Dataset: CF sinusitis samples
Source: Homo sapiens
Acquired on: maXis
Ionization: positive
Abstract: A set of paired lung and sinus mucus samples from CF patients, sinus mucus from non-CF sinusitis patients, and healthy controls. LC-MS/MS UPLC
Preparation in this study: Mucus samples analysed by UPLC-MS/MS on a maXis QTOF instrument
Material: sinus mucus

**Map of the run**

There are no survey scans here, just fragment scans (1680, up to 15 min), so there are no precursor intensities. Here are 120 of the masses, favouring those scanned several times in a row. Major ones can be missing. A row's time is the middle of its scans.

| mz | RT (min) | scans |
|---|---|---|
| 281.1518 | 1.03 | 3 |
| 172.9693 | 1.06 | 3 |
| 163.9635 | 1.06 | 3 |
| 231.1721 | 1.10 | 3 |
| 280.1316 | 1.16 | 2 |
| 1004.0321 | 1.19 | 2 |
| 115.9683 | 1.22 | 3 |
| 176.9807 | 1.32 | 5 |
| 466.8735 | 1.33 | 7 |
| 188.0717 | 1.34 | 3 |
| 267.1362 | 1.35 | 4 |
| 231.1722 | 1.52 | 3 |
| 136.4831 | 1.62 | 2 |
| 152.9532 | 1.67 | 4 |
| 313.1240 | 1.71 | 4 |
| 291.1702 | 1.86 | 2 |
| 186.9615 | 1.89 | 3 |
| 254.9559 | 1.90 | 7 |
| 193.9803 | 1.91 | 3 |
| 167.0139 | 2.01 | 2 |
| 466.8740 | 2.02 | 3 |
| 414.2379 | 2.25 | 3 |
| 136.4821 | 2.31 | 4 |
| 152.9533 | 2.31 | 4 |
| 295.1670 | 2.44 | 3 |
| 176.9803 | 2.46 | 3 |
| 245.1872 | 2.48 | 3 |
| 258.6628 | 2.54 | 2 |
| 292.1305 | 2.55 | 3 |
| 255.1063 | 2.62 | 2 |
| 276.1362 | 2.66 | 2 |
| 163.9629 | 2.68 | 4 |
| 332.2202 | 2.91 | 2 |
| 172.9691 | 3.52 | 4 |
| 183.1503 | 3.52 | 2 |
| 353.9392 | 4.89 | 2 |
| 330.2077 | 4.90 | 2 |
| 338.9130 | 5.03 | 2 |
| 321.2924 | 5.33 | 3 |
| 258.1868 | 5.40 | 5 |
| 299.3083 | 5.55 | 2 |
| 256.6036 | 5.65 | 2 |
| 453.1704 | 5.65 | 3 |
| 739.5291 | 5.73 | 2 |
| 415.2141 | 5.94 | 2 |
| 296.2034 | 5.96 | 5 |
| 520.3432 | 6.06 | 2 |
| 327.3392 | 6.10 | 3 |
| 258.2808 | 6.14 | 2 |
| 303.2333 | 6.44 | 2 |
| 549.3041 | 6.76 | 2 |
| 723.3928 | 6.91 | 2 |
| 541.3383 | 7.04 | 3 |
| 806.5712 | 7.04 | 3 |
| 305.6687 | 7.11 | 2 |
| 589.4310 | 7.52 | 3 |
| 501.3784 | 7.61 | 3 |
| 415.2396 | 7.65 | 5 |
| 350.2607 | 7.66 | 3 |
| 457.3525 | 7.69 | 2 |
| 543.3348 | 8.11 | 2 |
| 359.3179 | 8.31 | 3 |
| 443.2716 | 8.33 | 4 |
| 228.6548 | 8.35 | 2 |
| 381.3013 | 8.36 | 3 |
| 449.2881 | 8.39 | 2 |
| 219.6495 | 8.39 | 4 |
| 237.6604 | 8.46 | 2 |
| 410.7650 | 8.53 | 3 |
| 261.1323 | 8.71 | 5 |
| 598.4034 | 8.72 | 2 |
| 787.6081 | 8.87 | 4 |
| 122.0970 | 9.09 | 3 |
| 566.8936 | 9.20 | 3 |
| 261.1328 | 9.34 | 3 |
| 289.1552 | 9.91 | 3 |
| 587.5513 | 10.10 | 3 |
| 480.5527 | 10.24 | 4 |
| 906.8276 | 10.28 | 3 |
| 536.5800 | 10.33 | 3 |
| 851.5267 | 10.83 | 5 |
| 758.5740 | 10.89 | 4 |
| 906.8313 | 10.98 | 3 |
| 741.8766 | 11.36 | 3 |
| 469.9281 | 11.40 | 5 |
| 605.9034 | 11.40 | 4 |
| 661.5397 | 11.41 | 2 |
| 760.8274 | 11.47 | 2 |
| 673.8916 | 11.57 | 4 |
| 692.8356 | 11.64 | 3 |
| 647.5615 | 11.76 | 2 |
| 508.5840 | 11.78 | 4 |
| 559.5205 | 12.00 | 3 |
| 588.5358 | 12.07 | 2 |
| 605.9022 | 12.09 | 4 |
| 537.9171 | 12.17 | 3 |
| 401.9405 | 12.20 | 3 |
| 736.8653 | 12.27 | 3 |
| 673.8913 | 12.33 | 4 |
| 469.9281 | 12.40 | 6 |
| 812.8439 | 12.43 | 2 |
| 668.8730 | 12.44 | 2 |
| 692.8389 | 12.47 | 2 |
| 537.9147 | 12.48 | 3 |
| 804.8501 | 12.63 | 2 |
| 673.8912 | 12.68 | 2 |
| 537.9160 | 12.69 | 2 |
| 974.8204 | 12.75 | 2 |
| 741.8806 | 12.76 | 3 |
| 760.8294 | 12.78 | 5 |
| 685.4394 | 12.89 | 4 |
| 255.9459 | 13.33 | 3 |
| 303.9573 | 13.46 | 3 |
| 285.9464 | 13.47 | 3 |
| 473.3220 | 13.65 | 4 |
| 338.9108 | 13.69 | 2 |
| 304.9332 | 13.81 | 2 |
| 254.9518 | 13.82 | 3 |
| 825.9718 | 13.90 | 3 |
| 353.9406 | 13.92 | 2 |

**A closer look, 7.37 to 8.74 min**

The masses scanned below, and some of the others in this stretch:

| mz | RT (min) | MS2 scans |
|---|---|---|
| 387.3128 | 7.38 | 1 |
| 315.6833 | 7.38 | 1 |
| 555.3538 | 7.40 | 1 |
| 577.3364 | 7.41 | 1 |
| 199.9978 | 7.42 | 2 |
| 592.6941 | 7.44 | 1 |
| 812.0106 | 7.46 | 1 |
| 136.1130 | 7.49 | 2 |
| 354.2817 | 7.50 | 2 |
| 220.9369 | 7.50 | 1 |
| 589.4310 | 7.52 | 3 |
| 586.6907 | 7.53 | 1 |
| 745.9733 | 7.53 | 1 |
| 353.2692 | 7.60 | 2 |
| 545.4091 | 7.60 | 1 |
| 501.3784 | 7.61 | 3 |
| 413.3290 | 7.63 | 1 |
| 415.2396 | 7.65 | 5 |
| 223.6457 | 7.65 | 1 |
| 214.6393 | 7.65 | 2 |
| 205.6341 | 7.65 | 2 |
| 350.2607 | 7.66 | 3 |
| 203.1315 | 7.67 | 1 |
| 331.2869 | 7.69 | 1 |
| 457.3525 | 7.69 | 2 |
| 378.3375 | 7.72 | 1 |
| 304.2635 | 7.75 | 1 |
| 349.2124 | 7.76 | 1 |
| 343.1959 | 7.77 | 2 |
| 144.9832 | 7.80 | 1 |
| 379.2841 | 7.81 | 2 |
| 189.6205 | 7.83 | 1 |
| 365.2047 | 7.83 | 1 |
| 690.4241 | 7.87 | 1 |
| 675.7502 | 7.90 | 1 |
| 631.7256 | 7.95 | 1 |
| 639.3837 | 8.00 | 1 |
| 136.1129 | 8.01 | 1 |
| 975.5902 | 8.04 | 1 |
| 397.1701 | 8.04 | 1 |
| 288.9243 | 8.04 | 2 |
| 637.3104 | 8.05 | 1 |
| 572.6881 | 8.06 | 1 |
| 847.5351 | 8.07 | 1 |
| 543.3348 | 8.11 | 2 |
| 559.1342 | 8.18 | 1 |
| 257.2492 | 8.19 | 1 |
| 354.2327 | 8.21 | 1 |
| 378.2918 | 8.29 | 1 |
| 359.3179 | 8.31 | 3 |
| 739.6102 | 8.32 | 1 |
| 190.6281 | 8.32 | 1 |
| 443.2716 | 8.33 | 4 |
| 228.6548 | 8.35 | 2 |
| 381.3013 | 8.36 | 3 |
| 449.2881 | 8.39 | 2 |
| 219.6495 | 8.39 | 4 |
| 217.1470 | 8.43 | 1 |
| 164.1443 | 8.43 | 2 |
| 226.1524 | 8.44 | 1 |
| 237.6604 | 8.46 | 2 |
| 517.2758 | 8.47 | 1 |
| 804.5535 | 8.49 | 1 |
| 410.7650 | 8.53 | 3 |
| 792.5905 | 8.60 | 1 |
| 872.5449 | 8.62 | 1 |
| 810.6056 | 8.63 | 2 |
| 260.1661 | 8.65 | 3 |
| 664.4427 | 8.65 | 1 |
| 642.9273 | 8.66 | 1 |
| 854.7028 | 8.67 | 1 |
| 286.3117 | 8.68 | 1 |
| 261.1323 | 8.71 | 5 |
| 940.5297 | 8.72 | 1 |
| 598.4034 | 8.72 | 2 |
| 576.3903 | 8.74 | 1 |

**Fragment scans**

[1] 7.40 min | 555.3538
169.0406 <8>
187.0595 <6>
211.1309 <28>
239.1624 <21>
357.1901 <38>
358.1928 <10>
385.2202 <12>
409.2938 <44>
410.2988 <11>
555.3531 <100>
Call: Losses from the precursor: C6H10O4 to 409.2938. Tentatively CCCCCCCCCC(CC(=O)O)OC(=O)CC(CCCCCCC)OC1OC(C)C(O)C(O)C1O or a related isomer (C28H52O9, [M+Na]+). (p = 0.51). Class: Fatty Acyls.
Structure candidates for C28H52O9 [M+Na]+, most likely first:
CCCCCCCCCC(CC(=O)O)OC(=O)CC(CCCCCCC)OC1OC(C)C(O)C(O)C1O (0.40)
CCCCCCCCCC(CC(=O)OC(CCCCCCC)CC(=O)O)OC1OC(C)C(O)C(O)C1O (0.15)
something else (0.45)

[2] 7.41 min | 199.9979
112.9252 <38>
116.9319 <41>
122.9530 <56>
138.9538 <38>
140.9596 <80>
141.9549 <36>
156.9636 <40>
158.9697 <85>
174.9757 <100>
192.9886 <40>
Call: Likely inorganic or metal-containing ion. (p = 0.65)

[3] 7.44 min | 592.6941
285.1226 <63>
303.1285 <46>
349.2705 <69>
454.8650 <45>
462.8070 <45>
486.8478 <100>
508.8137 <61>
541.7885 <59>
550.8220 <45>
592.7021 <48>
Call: Likely inorganic or metal-containing ion. (p = 0.65)

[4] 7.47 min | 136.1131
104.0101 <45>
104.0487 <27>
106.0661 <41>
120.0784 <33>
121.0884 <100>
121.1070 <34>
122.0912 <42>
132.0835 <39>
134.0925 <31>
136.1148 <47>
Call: Ion formula C9H14N+; adduct and structure open. Much of the strong signal is not assigned to this ion.

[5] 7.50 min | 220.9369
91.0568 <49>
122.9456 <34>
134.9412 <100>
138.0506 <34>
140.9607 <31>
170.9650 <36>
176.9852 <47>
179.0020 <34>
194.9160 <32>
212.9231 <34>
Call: Likely inorganic or metal-containing ion. (p = 0.65)

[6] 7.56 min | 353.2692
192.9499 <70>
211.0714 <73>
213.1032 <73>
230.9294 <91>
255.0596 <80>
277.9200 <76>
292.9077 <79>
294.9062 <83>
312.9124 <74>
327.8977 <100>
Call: Unknown.

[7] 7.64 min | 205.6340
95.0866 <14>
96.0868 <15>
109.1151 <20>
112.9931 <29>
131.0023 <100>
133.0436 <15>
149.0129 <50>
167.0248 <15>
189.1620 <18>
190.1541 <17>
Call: Unassigned.

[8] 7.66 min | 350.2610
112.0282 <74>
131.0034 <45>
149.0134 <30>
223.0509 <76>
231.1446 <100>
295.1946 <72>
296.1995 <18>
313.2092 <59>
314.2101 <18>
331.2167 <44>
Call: No confident match or formula.

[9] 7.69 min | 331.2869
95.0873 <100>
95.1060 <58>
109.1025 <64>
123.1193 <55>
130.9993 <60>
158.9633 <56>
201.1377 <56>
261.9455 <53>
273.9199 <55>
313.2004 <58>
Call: Ion formula C19H39O4+; adduct and structure open. A better scan would help confirm this. Much of the strong signal is not assigned to this ion.

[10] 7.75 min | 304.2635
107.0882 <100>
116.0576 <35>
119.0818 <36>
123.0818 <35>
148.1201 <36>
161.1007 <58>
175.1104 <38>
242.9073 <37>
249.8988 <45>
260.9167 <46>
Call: Best ion formula, uncertain: C18H35NNaO+. Another ion of the same compound would help confirm this. Much of the strong signal is not assigned to this ion.

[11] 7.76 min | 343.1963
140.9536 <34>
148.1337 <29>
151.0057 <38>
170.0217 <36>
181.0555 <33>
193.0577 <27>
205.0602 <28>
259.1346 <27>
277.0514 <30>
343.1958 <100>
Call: Unassigned.

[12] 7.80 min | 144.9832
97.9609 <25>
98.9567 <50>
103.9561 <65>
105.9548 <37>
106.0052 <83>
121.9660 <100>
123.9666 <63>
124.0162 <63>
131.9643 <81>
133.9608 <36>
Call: Likely inorganic or metal-containing ion. (p = 0.65)

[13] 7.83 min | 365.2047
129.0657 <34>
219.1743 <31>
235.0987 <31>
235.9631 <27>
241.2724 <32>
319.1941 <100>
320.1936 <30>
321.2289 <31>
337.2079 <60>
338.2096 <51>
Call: Losses from the precursor: CO to 337.2079.

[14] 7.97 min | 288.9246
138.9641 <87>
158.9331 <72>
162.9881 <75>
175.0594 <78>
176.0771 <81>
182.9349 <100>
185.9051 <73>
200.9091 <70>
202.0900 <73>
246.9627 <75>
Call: Likely inorganic or metal-containing ion. (p = 0.65)

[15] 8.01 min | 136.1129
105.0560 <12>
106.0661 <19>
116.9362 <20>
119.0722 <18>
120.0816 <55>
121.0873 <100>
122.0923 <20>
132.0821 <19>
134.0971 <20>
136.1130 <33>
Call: Ion formula C9H14N+; adduct and structure open. A better scan would help confirm this.

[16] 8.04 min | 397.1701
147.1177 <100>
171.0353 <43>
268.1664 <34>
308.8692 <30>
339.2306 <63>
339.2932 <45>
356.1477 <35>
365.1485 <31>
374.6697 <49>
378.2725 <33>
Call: Unassigned.

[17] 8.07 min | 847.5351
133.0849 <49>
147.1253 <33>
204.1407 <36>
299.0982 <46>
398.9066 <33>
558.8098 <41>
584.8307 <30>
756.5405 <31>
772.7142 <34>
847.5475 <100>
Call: Unknown.

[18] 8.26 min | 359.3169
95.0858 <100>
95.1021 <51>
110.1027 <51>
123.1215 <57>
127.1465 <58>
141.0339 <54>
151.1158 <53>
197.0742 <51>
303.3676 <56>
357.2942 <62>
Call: Ion formula C21H43O4+; adduct and structure open. A better scan would help confirm this. Much of the strong signal is not assigned to this ion.

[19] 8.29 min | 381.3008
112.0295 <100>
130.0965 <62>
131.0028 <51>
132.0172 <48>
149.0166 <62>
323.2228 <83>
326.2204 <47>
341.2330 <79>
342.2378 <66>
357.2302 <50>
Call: Best ion formula, uncertain: C21H42NaO4+. Another ion of the same compound would help confirm this. Much of the strong signal is not assigned to this ion.

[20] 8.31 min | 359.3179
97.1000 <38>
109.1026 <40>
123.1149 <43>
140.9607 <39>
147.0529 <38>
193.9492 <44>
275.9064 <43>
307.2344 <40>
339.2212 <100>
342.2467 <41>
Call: Ion formula C21H43O4+; adduct and structure open. A better scan would help confirm this. Much of the strong signal is not assigned to this ion.

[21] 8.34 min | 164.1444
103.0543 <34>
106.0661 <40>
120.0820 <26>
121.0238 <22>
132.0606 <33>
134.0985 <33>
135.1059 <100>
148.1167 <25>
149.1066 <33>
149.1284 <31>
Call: Ion C11H18N+, likely [M+H]+ of C11H17N; structure open. Much of the strong signal is not assigned to this ion.

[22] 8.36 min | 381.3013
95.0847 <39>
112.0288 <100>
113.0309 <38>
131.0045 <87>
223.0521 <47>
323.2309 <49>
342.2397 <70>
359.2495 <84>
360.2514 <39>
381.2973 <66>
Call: Ion formula C21H42NaO4+; adduct and structure open. Another ion of the same compound would help confirm this. Much of the strong signal is not assigned to this ion.

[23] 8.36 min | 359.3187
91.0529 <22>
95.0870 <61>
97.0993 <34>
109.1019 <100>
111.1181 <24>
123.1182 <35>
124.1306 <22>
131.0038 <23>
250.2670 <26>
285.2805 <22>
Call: Fragment formulas: 285.2805 C18H37O2+, 123.1182 C9H15+, 111.1181 C8H15+, 109.1019 C8H13+. Ion formula C21H43O4+; adduct and structure open. Much of the strong signal is not assigned to this ion.

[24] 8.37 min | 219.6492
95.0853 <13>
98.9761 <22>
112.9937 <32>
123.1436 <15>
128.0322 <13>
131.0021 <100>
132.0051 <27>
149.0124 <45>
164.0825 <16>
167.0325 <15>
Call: No annotation.

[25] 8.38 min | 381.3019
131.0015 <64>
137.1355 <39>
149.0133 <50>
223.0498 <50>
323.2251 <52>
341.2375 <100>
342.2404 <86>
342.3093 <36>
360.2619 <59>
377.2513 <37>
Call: Best ion formula, uncertain: C21H42NaO4+. Another ion of the same compound would help confirm this. Much of the strong signal is not assigned to this ion.

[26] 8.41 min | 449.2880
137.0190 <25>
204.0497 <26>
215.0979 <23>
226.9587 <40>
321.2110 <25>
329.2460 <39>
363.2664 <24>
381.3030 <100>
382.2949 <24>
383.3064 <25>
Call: Best ion formula, uncertain: C20H38N6NaO4+.

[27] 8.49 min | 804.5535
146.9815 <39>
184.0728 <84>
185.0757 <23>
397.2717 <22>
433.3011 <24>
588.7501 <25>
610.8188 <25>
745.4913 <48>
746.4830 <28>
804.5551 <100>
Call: Best ion formula, uncertain: C44H80NNaO8P+. Another ion of the same compound would help confirm this.

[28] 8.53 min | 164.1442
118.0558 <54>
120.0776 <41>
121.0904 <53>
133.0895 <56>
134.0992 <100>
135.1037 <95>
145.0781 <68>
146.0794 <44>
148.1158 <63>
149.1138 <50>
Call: Best ion formula, uncertain: C11H18N+. Much of the strong signal is not assigned to this ion.

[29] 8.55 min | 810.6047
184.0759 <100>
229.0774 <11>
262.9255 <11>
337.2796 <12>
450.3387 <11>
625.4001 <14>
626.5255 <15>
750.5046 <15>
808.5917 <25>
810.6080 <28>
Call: Fragments: 450.3387 C23H49NO5P+, 184.0759 C12H10NO+. Lipid: PC 38:4 (C46H84NO8P, [M+H]+). Only the total of carbons and double bonds is known.

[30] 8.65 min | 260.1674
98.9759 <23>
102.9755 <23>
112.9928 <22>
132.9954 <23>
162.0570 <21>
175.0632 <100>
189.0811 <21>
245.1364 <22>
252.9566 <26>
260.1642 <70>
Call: Ion C16H22NO2+, likely [M+H]+ of C16H21NO2; structure open. Much of the strong signal is not assigned to this ion.

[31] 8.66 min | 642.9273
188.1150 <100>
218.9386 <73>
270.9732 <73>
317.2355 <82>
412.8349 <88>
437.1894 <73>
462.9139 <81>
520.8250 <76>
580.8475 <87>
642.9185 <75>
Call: Likely inorganic or metal-containing ion. (p = 0.65)

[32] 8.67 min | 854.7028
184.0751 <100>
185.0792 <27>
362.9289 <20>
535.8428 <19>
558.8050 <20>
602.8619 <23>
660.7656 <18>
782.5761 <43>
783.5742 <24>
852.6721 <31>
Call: Level 3: PC O-42:3 | C50H96NO7P | [M+H]+.

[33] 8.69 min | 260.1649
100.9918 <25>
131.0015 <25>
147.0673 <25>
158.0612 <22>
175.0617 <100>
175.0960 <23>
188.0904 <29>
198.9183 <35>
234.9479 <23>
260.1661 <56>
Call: Ion formula C16H22NO2+; adduct and structure open. A better scan would help confirm this. Much of the strong signal is not assigned to this ion.

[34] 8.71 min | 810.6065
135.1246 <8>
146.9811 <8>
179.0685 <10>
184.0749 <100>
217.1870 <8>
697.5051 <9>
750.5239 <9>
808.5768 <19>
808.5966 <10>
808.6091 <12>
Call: Probably PC 38:4, C46H84NO8P, as [M+H]+. (p = 0.74)

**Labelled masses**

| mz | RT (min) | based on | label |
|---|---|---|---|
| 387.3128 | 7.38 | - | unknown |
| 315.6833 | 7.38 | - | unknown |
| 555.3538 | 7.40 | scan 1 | tentatively CCCCCCCCCC(CC(=O)O)OC(=O)CC(CCCCCCC)OC1OC(C)C(O)C(O)C1O or an isomer, C28H52O9 [M+Na]+ |
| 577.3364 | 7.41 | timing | probably [M+2Na-H]+ of the molecule that gives 555.3538 (C28H52O9) |
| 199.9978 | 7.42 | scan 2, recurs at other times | probably an inorganic or metal-containing ion (perhaps background, or a peak's tail) |
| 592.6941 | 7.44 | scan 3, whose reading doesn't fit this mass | unknown |
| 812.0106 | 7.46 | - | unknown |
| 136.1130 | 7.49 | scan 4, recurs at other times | probably C9H14N+ (the spectrum may be mixed) (perhaps background, or a peak's tail) |
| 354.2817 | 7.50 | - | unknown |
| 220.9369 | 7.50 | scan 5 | probably an inorganic or metal-containing ion |
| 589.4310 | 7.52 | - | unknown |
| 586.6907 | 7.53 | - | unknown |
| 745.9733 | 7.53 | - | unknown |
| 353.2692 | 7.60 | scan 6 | unknown |
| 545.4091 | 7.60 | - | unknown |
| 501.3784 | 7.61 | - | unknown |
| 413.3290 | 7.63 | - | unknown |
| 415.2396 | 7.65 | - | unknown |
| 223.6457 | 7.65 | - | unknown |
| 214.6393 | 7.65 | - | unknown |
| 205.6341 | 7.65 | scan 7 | unknown |
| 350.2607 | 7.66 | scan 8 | unknown |
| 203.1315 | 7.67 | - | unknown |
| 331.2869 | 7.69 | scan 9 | probably C19H39O4+ (the spectrum may be mixed) |
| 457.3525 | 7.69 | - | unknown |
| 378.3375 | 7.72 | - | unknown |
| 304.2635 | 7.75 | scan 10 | tentatively C18H35NNaO+ (the spectrum may be mixed) |
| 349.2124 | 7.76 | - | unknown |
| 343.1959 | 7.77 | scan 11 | unknown |
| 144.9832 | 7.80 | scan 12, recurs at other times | probably an inorganic or metal-containing ion (perhaps background, or a peak's tail) |
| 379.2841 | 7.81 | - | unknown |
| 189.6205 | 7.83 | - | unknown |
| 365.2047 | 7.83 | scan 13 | unknown |
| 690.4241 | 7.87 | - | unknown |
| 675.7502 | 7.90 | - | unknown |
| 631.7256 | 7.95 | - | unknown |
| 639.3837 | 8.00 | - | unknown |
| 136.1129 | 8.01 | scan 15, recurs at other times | probably C9H14N+ (perhaps background, or a peak's tail) |
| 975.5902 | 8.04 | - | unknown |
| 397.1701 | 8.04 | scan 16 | unknown |
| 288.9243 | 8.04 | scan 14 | probably an inorganic or metal-containing ion |
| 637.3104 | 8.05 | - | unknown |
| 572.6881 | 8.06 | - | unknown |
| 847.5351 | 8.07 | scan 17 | unknown |
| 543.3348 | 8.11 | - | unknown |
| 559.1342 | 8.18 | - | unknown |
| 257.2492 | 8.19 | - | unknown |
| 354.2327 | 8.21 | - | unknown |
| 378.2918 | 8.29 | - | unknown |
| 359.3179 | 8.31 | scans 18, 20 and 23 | probably C21H43O4+ (the spectrum may be mixed) |
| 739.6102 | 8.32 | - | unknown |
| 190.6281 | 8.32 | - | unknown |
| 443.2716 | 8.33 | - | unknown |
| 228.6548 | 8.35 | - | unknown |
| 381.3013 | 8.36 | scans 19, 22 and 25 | tentatively C21H42NaO4+ (the spectrum may be mixed) |
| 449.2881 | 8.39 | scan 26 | tentatively C20H38N6NaO4+ |
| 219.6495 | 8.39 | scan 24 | unknown |
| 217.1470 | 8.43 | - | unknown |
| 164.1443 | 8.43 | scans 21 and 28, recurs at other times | probably C11H17N [M+H]+ (the spectrum may be mixed) (perhaps background, or a peak's tail) |
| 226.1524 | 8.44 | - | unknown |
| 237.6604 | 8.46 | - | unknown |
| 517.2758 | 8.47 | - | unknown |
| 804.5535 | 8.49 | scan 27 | tentatively C44H80NNaO8P+ |
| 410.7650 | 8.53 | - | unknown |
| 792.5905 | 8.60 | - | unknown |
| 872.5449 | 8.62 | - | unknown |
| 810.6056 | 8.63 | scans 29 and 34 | PC 38:4, C46H84NO8P [M+H]+ |
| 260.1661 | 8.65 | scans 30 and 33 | probably C16H21NO2 [M+H]+ (the spectrum may be mixed) |
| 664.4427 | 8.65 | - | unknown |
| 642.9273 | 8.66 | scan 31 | probably an inorganic or metal-containing ion |
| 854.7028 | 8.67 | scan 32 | PC O-42:3, C50H96NO7P [M+H]+ |
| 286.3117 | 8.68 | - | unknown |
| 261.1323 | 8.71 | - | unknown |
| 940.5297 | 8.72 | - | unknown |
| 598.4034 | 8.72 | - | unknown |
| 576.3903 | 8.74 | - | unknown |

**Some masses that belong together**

- At 7.40 min, 2 masses probably come from one molecule, tentatively CCCCCCCCCC(CC(=O)O)OC(=O)CC(CCCCCCC)OC1OC(C)C(O)C(O)C1O or an isomer (C28H52O9): 555.3538 [M+Na]+ and 577.3364 [M+2Na-H]+.